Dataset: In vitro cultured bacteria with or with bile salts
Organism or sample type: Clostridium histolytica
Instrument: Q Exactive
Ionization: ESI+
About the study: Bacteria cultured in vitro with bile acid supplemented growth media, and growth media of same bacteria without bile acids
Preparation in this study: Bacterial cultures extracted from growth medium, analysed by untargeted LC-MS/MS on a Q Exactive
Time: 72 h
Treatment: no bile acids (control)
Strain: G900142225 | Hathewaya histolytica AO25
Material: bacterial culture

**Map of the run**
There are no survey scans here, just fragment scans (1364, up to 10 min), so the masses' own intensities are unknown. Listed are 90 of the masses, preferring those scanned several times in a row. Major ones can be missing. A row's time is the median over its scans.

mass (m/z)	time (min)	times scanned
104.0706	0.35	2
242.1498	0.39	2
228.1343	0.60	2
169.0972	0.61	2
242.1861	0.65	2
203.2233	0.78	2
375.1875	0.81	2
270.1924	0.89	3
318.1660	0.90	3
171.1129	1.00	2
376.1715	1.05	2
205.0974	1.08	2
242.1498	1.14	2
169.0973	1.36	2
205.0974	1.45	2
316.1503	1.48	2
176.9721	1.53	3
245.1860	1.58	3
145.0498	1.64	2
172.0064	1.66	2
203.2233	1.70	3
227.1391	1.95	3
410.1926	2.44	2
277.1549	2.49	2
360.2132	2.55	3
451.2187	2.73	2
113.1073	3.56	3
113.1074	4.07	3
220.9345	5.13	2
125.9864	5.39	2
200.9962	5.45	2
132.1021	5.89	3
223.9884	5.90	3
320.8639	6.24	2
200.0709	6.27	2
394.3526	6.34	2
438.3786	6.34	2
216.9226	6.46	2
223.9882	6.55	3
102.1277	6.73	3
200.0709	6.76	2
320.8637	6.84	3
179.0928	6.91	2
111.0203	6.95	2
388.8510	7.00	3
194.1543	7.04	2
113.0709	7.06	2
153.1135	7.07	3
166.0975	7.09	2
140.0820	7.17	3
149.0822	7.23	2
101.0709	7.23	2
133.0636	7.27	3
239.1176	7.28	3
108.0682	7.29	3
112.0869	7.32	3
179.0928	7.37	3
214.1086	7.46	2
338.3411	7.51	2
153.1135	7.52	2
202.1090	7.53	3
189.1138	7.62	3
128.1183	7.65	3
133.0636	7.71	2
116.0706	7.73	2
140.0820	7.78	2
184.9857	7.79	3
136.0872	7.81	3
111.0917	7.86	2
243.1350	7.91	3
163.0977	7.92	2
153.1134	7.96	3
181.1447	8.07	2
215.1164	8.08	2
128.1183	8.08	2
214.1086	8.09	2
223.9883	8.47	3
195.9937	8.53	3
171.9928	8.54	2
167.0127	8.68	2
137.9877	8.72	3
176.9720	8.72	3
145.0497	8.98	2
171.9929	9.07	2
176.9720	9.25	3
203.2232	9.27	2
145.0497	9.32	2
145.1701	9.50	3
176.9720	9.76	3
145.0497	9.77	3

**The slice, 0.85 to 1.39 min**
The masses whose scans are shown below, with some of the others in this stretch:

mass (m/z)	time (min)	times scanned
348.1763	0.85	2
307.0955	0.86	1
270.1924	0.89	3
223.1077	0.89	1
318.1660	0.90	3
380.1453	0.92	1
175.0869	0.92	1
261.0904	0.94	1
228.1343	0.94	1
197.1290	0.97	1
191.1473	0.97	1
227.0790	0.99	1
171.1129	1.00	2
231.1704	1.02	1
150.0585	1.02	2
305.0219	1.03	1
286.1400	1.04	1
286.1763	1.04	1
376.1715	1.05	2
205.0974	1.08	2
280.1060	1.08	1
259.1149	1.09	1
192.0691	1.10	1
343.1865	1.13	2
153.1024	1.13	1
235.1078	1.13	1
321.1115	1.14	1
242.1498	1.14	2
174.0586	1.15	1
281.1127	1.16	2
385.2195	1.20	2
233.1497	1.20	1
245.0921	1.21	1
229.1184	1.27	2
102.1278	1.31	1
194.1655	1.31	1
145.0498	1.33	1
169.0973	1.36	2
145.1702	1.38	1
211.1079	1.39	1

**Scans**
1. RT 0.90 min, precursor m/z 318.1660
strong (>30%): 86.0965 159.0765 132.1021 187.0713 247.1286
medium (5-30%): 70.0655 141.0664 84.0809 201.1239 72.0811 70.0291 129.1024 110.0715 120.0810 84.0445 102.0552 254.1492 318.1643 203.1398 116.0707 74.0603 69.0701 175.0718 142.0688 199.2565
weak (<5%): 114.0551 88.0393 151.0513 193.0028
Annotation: Likely formula C13H23N3O6 ([M+H]+, ion C13H24N3O6+). Estimated probability 0.97.
Peak formulas, by exact mass:
  m/z 69.0701 C5H9+
  m/z 70.0291 C3H4NO+
  m/z 70.0655 C4H8N+
  m/z 72.0811 C4H10N+
  m/z 74.0603 C3H8NO+
  m/z 84.0445 C4H6NO+
  m/z 84.0809 C5H10N+
  m/z 86.0965 C5H12N+
  m/z 88.0393 C3H6NO2+
  m/z 102.0552 C4H8NO2+
  m/z 110.0715 C5H8N3+
  m/z 114.0551 C5H8NO2+
  m/z 116.0707 C5H10NO2+
  m/z 120.0810 C8H10N+
  m/z 129.1024 C6H13N2O+
  m/z 132.1021 C6H14NO2+
  m/z 141.0664 C6H9N2O2+
  m/z 151.0513 C7H7N2O2+
  m/z 159.0765 C6H11N2O3+
  m/z 175.0718 C6H11N2O4+
  m/z 187.0713 C7H11N2O4+
  m/z 201.1239 C9H17N2O3+
  m/z 203.1398 C9H19N2O3+
  m/z 247.1286 C10H19N2O5+
  m/z 254.1492 C12H20N3O3+
  m/z 318.1643 C13H24N3O6+ (precursor)
Ranked candidates for C13H23N3O6 [M+H]+:
  Glu-Gly-Ile, CCC(C)C(NC(=O)CNC(=O)C(N)CCC(=O)O)C(=O)O 0.09
  Glu-Gly-Leu, CC(C)CC(NC(=O)CNC(=O)C(N)CCC(=O)O)C(=O)O 0.04
  Gly-Glu-Ile, CCC(C)C(NC(=O)C(CCC(=O)O)NC(=O)CN)C(=O)O 0.04
  Gly-Glu-Leu, CC(C)CC(NC(=O)C(CCC(=O)O)NC(=O)CN)C(=O)O 0.03
  something else 0.80

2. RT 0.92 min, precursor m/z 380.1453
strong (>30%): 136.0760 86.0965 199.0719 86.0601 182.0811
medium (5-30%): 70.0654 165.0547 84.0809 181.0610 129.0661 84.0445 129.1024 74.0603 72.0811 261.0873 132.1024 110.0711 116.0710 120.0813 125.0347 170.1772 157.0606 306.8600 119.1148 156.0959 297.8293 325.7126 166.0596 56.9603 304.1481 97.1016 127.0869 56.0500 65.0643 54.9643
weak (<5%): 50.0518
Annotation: Likely formula C17H21N3O7 ([M+H]+, ion C17H22N3O7+). Estimated probability 0.78.
Peak formulas, by exact mass:
  m/z 56.0500 C3H6N+
  m/z 70.0654 C4H8N+
  m/z 72.0811 C4H10N+
  m/z 74.0603 C3H8NO+
  m/z 84.0445 C4H6NO+
  m/z 84.0809 C5H10N+
  m/z 86.0601 C4H8NO+
  m/z 86.0965 C5H12N+
  m/z 97.1016 C7H13+
  m/z 110.0711 C5H8N3+
  m/z 116.0710 C5H10NO2+
  m/z 120.0813 C8H10N+
  m/z 125.0347 C5H5N2O2+
  m/z 127.0869 C6H11N2O+
  m/z 129.0661 C5H9N2O2+
  m/z 129.1024 C6H13N2O+
  m/z 132.1024 C6H14NO2+
  m/z 136.0760 C8H10NO+
  m/z 157.0606 C6H9N2O3+
  m/z 165.0547 C9H9O3+
  m/z 181.0610 C8H9N2O3+
  m/z 182.0811 C9H12NO3+
  m/z 199.0719 C8H11N2O4+
  m/z 261.0873 C13H13N2O4+

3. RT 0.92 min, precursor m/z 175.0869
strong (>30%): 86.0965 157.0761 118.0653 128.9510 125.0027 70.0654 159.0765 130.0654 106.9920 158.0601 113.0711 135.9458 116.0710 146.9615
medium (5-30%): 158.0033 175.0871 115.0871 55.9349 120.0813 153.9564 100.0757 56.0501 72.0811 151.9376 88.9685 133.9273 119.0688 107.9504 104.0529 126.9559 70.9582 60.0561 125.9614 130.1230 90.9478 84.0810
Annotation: Likely formula C10H10N2O ([M+H]+, ion C10H11N2O+). Some main peaks are unassigned, so the spectrum may be mixed.

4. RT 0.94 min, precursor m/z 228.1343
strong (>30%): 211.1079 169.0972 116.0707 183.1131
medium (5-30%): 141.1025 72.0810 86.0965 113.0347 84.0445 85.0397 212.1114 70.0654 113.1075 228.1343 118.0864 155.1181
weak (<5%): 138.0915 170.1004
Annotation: Composition C10H18N3O3+; not identified further. Estimated probability 0.99. Likely class: Carboxylic acids and derivatives.
Peak formulas, by exact mass:
  m/z 70.0654 C4H8N+
  m/z 72.0810 C4H10N+
  m/z 84.0445 C4H6NO+
  m/z 85.0397 C3H5N2O+
  m/z 86.0965 C5H12N+
  m/z 113.0347 C4H5N2O2+
  m/z 113.1075 C6H13N2+
  m/z 116.0707 C5H10NO2+
  m/z 118.0864 C5H12NO2+
  m/z 138.0915 C8H12NO+
  m/z 141.1025 C7H13N2O+
  m/z 155.1181 C8H15N2O+
  m/z 169.0972 C8H13N2O2+
  m/z 183.1131 C9H15N2O2+
  m/z 211.1079 C10H15N2O3+
  m/z 228.1343 C10H18N3O3+ (precursor)
Ranked candidates for C10H17N3O3 [M+H]+:
  CC(C)CC1NC(=O)C(CC(N)=O)NC1=O 0.18
  Cordycedipeptide A, CCC(C)C1NC(=O)C(CC(N)=O)NC1=O 0.15
  something else 0.67

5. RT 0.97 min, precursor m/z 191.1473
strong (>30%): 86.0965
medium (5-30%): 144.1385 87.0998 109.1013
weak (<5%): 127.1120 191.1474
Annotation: Likely formula C9H19NO3 ([M+H]+, ion C9H20NO3+). Estimated probability 0.89. Likely class: Carboxylic acids and derivatives. What was isolated is the M+1 isotope of that ion.

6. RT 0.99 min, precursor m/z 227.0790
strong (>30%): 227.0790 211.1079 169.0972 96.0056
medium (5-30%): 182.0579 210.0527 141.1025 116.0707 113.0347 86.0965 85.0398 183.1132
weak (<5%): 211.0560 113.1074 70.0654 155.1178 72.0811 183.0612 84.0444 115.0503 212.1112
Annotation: Composition C11H12N2NaO2+; not identified further. This ion alone may not settle the call.

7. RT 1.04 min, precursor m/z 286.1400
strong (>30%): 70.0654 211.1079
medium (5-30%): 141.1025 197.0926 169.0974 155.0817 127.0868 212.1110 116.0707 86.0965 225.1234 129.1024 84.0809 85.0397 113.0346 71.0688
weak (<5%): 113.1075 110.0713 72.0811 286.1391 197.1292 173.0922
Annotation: Likely formula C12H19N3O5 ([M+H]+, ion C12H20N3O5+). Estimated probability 0.75. Likely class: Carboxylic acids and derivatives.
Peak formulas, by exact mass:
  m/z 70.0654 C4H8N+
  m/z 72.0811 C4H10N+
  m/z 84.0809 C5H10N+
  m/z 85.0397 C3H5N2O+
  m/z 86.0965 C5H12N+
  m/z 110.0713 C5H8N3+
  m/z 113.0346 C4H5N2O2+
  m/z 113.1075 C6H13N2+
  m/z 116.0707 C5H10NO2+
  m/z 127.0868 C6H11N2O+
  m/z 129.1024 C6H13N2O+
  m/z 141.1025 C7H13N2O+
  m/z 155.0817 C7H11N2O2+
  m/z 169.0974 C8H13N2O2+
  m/z 197.0926 C9H13N2O3+
  m/z 211.1079 C10H15N2O3+
  m/z 225.1234 C11H17N2O3+
  m/z 286.1391 C12H20N3O5+ (precursor)

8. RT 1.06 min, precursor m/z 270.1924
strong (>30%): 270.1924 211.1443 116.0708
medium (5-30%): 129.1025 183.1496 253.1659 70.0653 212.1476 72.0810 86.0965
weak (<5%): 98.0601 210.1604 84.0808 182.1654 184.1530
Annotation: Likely formula C12H23N5O2 ([M+H]+, ion C12H24N5O2+). Estimated probability 0.94. Likely class: Carboxylic acids and derivatives.
Peak formulas, by exact mass:
  m/z 70.0653 C4H8N+
  m/z 72.0810 C4H10N+
  m/z 84.0808 C5H10N+
  m/z 86.0965 C5H12N+
  m/z 98.0601 C5H8NO+
  m/z 116.0708 C5H10NO2+
  m/z 129.1025 C6H13N2O+
  m/z 182.1654 C10H20N3+
  m/z 183.1496 C10H19N2O+
  m/z 210.1604 C11H20N3O+
  m/z 211.1443 C11H19N2O2+
  m/z 253.1659 C12H21N4O2+
  m/z 270.1924 C12H24N5O2+ (precursor)
Ranked candidates for C12H23N5O2 [M+H]+:
  cyclo(L-Leu-Arg), CC(C)CC1NC(=O)C(CCCNC(=N)N)NC1=O 0.36
  CCC(C)C1NC(=O)C(CCCNC(=N)N)NC1=O (in silico) 0.08
  something else 0.56

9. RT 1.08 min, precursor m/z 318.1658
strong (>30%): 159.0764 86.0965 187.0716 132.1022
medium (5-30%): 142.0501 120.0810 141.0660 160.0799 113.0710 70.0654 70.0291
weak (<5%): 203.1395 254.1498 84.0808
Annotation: Likely formula C13H23N3O6 ([M+H]+, ion C13H24N3O6+). Estimated probability 0.98. Likely class: Polypeptides.
Peak formulas, by exact mass:
  m/z 70.0291 C3H4NO+
  m/z 70.0654 C4H8N+
  m/z 86.0965 C5H12N+
  m/z 113.0710 C5H9N2O+
  m/z 120.0810 C8H10N+
  m/z 132.1022 C6H14NO2+
  m/z 141.0660 C6H9N2O2+
  m/z 142.0501 C6H8NO3+
  m/z 159.0764 C6H11N2O3+
  m/z 187.0716 C7H11N2O4+
  m/z 203.1395 C9H19N2O3+
Ranked candidates for C13H23N3O6 [M+H]+:
  Asp-Ala-Leu, CC(C)CC(NC(=O)C(C)NC(=O)C(N)CC(=O)O)C(=O)O 0.18
  Asp-Ala-Ile, CCC(C)C(NC(=O)C(C)NC(=O)C(N)CC(=O)O)C(=O)O 0.11
  something else 0.71

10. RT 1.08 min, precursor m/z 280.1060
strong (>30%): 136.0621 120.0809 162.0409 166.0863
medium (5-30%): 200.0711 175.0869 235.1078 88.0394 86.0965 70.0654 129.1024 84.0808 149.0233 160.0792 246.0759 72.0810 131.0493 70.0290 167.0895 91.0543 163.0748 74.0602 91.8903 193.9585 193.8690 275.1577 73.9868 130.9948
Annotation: Tentative composition C11H19KN3O3+. This ion alone may not settle the call. Estimated probability 0.68.
Peak formulas, by exact mass:
  m/z 70.0290 C3H4NO+
  m/z 70.0654 C4H8N+
  m/z 72.0810 C4H10N+
  m/z 73.9868 CNO3+
  m/z 74.0602 C3H8NO+
  m/z 84.0808 C5H10N+
  m/z 86.0965 C5H12N+
  m/z 88.0394 C3H6NO2+
  m/z 91.0543 C7H7+
  m/z 120.0809 C8H10N+
  m/z 129.1024 C6H13N2O+
  m/z 131.0493 C9H7O+
  m/z 149.0233 C8H5O3+
  m/z 163.0748 C10H11O2+
  m/z 166.0863 C9H12NO2+
  m/z 175.0869 C10H11N2O+
  m/z 200.0711 C10H13KN2+•

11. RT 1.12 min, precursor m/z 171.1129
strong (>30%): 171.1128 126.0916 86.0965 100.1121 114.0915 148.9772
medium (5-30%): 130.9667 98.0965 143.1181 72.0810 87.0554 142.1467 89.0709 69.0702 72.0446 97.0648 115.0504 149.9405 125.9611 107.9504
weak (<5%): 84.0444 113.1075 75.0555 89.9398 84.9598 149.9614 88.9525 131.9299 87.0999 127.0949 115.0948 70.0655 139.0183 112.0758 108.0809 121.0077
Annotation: Likely formula C8H14N2O2 ([M+H]+, ion C8H15N2O2+). Estimated probability 0.97.
Peak formulas, by exact mass:
  m/z 69.0702 C5H9+
  m/z 70.0655 C4H8N+
  m/z 72.0446 C3H6NO+
  m/z 72.0810 C4H10N+
  m/z 75.0555 C2H7N2O+
  m/z 84.0444 C4H6NO+
  m/z 86.0965 C5H12N+
  m/z 87.0554 C3H7N2O+
  m/z 89.0709 C3H9N2O+
  m/z 97.0648 C6H9O+
  m/z 98.0965 C6H12N+
  m/z 100.1121 C6H14N+
  m/z 113.1075 C6H13N2+
  m/z 114.0915 C6H12NO+
  m/z 115.0504 C4H7N2O2+
  m/z 126.0916 C7H12NO+
  m/z 143.1181 C7H15N2O+
  m/z 171.1128 C8H15N2O2+ (precursor)
Ranked candidates for C8H14N2O2 [M+H]+:
  3-(2-methylpropyl)piperazine-2,5-dione, CC(C)CC1NC(=O)CNC1=O 0.07
  CCC(C)C1NC(=O)CNC1=O 0.03
  something else 0.90

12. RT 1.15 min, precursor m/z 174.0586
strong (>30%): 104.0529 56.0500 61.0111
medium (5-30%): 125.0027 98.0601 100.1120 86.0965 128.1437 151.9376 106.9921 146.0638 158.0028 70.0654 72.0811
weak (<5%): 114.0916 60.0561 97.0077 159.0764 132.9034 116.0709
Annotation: Tentatively N-acetyl-dl-methionine, CSCCC(NC(C)=O)C(=O)O (C7H13NO3S, [M+H-H2O]+). Estimated probability 0.53. Likely class: Carboxylic acids and derivatives.
Peak formulas, by exact mass:
  m/z 56.0500 C3H6N+
  m/z 61.0111 C2H5S+
  m/z 70.0654 C4H8N+
  m/z 72.0811 C4H10N+
  m/z 86.0965 C5H12N+
  m/z 98.0601 C5H8NO+
  m/z 104.0529 C4H10NS+
  m/z 114.0916 C6H12NO+
  m/z 146.0638 C6H12NOS+
Ranked candidates for C7H13NO3S [M+H-H2O]+:
  N-acetyl-dl-methionine, CSCCC(NC(C)=O)C(=O)O 0.53
  something else 0.47

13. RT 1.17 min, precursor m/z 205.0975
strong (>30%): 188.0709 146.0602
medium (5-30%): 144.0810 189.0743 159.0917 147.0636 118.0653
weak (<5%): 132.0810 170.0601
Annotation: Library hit: Tryptophan; C11H12N2O2; [M+H]+; NC(Cc1c[nH]c2ccccc12)C(=O)O. The isomer O=C(O)CNCc1c[nH]c2ccccc12 fits about as well. Class: Organoheterocyclic compounds / Indoles and derivatives.
Peak formulas, by exact mass:
  m/z 118.0653 C8H8N+
  m/z 132.0810 C9H10N+
  m/z 144.0810 C10H10N+
  m/z 146.0602 C9H8NO+
  m/z 159.0917 C10H11N2+
  m/z 170.0601 C11H8NO+
  m/z 188.0709 C11H10NO2+

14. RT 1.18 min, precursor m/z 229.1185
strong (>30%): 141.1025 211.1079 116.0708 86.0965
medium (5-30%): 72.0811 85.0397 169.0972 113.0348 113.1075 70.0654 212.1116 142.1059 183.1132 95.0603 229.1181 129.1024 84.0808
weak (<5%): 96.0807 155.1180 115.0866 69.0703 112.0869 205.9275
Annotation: Likely formula C10H16N2O4 ([M+H]+, ion C10H17N2O4+). Estimated probability 0.97. Likely class: Carboxylic acids and derivatives.
Peak formulas, by exact mass:
  m/z 70.0654 C4H8N+
  m/z 72.0811 C4H10N+
  m/z 84.0808 C5H10N+
  m/z 85.0397 C3H5N2O+
  m/z 86.0965 C5H12N+
  m/z 95.0603 C5H7N2+
  m/z 96.0807 C6H10N+
  m/z 113.0348 C4H5N2O2+
  m/z 113.1075 C6H13N2+
  m/z 115.0866 C5H11N2O+
  m/z 116.0708 C5H10NO2+
  m/z 129.1024 C6H13N2O+
  m/z 141.1025 C7H13N2O+
  m/z 155.1180 C8H15N2O+
  m/z 169.0972 C8H13N2O2+
  m/z 183.1132 C9H15N2O2+
  m/z 211.1079 C10H15N2O3+
  m/z 229.1181 C10H17N2O4+ (precursor)
Ranked candidates for C10H16N2O4 [M+H]+:
  CC(C)CC1NC(=O)C(CC(=O)O)NC1=O 0.17
  2-(5-butan-2-yl-3,6-dioxopiperazin-2-yl)acetic acid, CCC(C)C1NC(=O)C(CC(=O)O)NC1=O (in silico) 0.04
  something else 0.79

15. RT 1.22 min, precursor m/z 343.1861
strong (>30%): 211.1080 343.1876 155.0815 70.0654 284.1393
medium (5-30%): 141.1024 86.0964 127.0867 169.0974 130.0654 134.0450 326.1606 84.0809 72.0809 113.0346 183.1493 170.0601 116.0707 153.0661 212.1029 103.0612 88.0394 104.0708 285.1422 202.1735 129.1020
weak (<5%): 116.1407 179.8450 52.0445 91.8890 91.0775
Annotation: Tentative composition C16H27N2O6+. Estimated probability 0.84.
Peak formulas, by exact mass:
  m/z 70.0654 C4H8N+
  m/z 72.0809 C4H10N+
  m/z 84.0809 C5H10N+
  m/z 86.0964 C5H12N+
  m/z 88.0394 C3H6NO2+
  m/z 104.0708 C4H10NO2+
  m/z 113.0346 C4H5N2O2+
  m/z 116.0707 C5H10NO2+
  m/z 127.0867 C6H11N2O+
  m/z 129.1020 C6H13N2O+
  m/z 130.0654 C9H8N+
  m/z 134.0450 C4H8NO4+
  m/z 141.1024 C7H13N2O+
  m/z 153.0661 C7H9N2O2+
  m/z 155.0815 C7H11N2O2+
  m/z 169.0974 C8H13N2O2+
  m/z 170.0601 C11H8NO+
  m/z 183.1493 C10H19N2O+
  m/z 211.1080 C10H15N2O3+
  m/z 326.1606 C16H24NO6+
  m/z 343.1876 C16H27N2O6+ (precursor)

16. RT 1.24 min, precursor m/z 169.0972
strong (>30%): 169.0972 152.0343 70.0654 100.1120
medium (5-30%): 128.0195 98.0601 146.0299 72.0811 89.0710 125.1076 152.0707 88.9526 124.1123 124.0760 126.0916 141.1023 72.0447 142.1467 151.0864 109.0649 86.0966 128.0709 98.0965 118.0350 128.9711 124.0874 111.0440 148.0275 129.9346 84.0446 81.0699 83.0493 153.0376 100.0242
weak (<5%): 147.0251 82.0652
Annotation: Composition C8H13N2O2+; not identified further. May be an in-source fragment. Estimated probability 0.93.
Peak formulas, by exact mass:
  m/z 70.0654 C4H8N+
  m/z 72.0447 C3H6NO+
  m/z 72.0811 C4H10N+
  m/z 81.0699 C6H9+
  m/z 82.0652 C5H8N+
  m/z 83.0493 C5H7O+
  m/z 84.0446 C4H6NO+
  m/z 86.0966 C5H12N+
  m/z 89.0710 C3H9N2O+
  m/z 98.0601 C5H8NO+
  m/z 98.0965 C6H12N+
  m/z 109.0649 C7H9O+
  m/z 111.0440 C6H7O2+
  m/z 124.0760 C7H10NO+
  m/z 125.1076 C7H13N2+
  m/z 126.0916 C7H12NO+
  m/z 128.0709 C6H10NO2+
  m/z 141.1023 C7H13N2O+
  m/z 151.0864 C8H11N2O+
  m/z 152.0707 C8H10NO2+
  m/z 169.0972 C8H13N2O2+ (precursor)

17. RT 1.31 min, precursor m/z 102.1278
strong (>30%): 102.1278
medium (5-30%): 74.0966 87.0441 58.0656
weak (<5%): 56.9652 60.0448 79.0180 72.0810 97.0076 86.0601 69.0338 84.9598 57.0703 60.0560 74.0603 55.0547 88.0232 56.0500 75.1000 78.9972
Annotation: Tentatively Triethylamine, CCN(CC)CC (C6H15N, [M+H]+).

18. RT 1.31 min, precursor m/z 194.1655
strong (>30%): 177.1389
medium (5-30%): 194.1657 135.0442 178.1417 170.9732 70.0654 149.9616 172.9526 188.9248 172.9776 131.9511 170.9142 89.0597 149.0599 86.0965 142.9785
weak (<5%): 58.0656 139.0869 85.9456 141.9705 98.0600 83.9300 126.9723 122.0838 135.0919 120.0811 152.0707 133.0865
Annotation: Tentative composition C11H20N3+. The call may need more than this one scan. Estimated probability 0.84.
Peak formulas, by exact mass:
  m/z 58.0656 C3H8N+
  m/z 70.0654 C4H8N+
  m/z 86.0965 C5H12N+
  m/z 177.1389 C11H17N2+
  m/z 194.1657 C11H20N3+ (precursor)

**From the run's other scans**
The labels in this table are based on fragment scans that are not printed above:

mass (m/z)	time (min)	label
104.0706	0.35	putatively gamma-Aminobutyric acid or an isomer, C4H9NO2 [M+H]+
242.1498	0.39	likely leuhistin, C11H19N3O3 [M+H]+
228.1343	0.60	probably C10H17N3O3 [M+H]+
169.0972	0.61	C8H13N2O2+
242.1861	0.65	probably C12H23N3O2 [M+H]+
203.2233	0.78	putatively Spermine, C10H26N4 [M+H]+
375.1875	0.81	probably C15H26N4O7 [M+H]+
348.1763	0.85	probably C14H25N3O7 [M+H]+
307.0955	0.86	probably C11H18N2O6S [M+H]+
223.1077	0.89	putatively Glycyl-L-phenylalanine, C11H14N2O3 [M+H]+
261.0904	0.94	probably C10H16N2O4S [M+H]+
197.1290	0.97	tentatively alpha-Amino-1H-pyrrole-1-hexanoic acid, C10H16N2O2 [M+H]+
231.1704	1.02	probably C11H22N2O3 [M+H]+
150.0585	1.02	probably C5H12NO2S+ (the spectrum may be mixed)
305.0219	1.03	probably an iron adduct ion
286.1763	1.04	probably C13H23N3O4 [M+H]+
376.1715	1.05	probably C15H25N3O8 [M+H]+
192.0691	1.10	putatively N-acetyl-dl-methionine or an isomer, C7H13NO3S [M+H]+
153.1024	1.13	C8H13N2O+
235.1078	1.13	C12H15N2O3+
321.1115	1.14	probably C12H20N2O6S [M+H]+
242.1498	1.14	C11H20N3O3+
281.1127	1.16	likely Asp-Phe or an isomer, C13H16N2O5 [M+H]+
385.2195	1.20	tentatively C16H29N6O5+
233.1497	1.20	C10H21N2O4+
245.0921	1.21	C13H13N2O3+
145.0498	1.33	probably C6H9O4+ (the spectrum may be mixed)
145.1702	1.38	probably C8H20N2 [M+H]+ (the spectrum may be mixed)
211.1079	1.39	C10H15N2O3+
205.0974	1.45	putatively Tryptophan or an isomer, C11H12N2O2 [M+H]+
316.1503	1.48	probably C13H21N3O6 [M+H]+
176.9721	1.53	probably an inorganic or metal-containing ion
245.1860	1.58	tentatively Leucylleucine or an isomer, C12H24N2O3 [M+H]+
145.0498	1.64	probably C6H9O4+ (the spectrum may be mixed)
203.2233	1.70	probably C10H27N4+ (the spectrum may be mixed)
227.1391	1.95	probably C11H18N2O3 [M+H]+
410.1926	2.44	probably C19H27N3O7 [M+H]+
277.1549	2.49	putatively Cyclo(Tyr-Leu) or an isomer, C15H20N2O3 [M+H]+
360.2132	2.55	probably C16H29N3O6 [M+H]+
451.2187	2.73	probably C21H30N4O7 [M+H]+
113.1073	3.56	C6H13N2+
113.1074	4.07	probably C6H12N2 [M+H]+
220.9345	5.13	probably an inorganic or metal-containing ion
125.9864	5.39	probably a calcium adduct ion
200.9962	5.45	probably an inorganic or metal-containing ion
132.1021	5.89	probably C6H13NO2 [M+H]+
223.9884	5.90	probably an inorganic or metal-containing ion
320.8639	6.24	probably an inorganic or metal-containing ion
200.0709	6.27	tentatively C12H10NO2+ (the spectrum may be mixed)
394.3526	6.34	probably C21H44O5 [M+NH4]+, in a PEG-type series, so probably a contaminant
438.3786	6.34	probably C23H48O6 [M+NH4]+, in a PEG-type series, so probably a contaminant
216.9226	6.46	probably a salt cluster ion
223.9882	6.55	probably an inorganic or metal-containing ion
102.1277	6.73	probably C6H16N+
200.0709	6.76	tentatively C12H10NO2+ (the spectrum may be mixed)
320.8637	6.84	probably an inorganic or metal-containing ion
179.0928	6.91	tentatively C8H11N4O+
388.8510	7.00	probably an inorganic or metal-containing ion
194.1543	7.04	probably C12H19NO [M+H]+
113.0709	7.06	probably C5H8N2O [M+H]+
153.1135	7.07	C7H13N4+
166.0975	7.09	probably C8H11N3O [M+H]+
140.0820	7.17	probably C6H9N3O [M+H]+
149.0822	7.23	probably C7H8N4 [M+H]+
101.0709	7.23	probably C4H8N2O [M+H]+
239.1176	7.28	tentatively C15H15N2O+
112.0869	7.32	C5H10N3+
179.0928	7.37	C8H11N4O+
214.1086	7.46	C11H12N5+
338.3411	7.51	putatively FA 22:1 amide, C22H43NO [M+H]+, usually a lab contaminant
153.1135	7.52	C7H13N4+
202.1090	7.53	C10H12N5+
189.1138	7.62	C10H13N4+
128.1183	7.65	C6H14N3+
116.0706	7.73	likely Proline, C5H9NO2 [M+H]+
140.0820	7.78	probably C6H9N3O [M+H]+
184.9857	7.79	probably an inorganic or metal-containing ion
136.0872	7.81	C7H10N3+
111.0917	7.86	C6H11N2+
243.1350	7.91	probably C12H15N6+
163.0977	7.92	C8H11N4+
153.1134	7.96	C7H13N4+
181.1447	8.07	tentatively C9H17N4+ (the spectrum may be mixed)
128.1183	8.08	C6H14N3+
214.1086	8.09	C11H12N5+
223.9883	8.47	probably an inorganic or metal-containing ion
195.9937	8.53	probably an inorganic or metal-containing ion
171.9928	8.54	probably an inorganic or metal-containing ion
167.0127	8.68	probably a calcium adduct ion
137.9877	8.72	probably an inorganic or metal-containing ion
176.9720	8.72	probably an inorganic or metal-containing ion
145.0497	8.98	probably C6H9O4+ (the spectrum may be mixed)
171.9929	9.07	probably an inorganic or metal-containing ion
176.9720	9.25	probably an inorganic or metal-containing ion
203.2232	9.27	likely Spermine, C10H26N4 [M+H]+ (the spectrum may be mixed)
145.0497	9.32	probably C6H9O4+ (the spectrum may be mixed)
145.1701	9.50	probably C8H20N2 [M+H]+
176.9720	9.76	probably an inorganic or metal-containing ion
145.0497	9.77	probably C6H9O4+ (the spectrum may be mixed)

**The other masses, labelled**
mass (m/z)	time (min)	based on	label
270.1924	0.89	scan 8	probably C12H23N5O2 [M+H]+
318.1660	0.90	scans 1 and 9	probably C13H23N3O6 [M+H]+
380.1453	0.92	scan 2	probably C17H21N3O7 [M+H]+
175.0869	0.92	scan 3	probably C10H10N2O [M+H]+ (the spectrum may be mixed)
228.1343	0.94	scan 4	C10H18N3O3+
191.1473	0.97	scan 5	perhaps an isotope peak of C9H20NO3+
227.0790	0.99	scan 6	probably C11H12N2NaO2+
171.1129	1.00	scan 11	probably C8H14N2O2 [M+H]+
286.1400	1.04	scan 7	probably C12H19N3O5 [M+H]+
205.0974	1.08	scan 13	putatively Tryptophan or an isomer, C11H12N2O2 [M+H]+
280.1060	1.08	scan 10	tentatively C11H19KN3O3+
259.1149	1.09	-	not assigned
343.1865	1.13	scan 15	tentatively C16H27N2O6+
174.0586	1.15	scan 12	tentatively N-acetyl-dl-methionine, C7H13NO3S [M+H-H2O]+
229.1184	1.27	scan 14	probably C10H16N2O4 [M+H]+
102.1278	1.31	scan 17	tentatively Triethylamine, C6H15N [M+H]+, usually a lab contaminant
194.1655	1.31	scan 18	tentatively C11H20N3+
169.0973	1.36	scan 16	C8H13N2O2+
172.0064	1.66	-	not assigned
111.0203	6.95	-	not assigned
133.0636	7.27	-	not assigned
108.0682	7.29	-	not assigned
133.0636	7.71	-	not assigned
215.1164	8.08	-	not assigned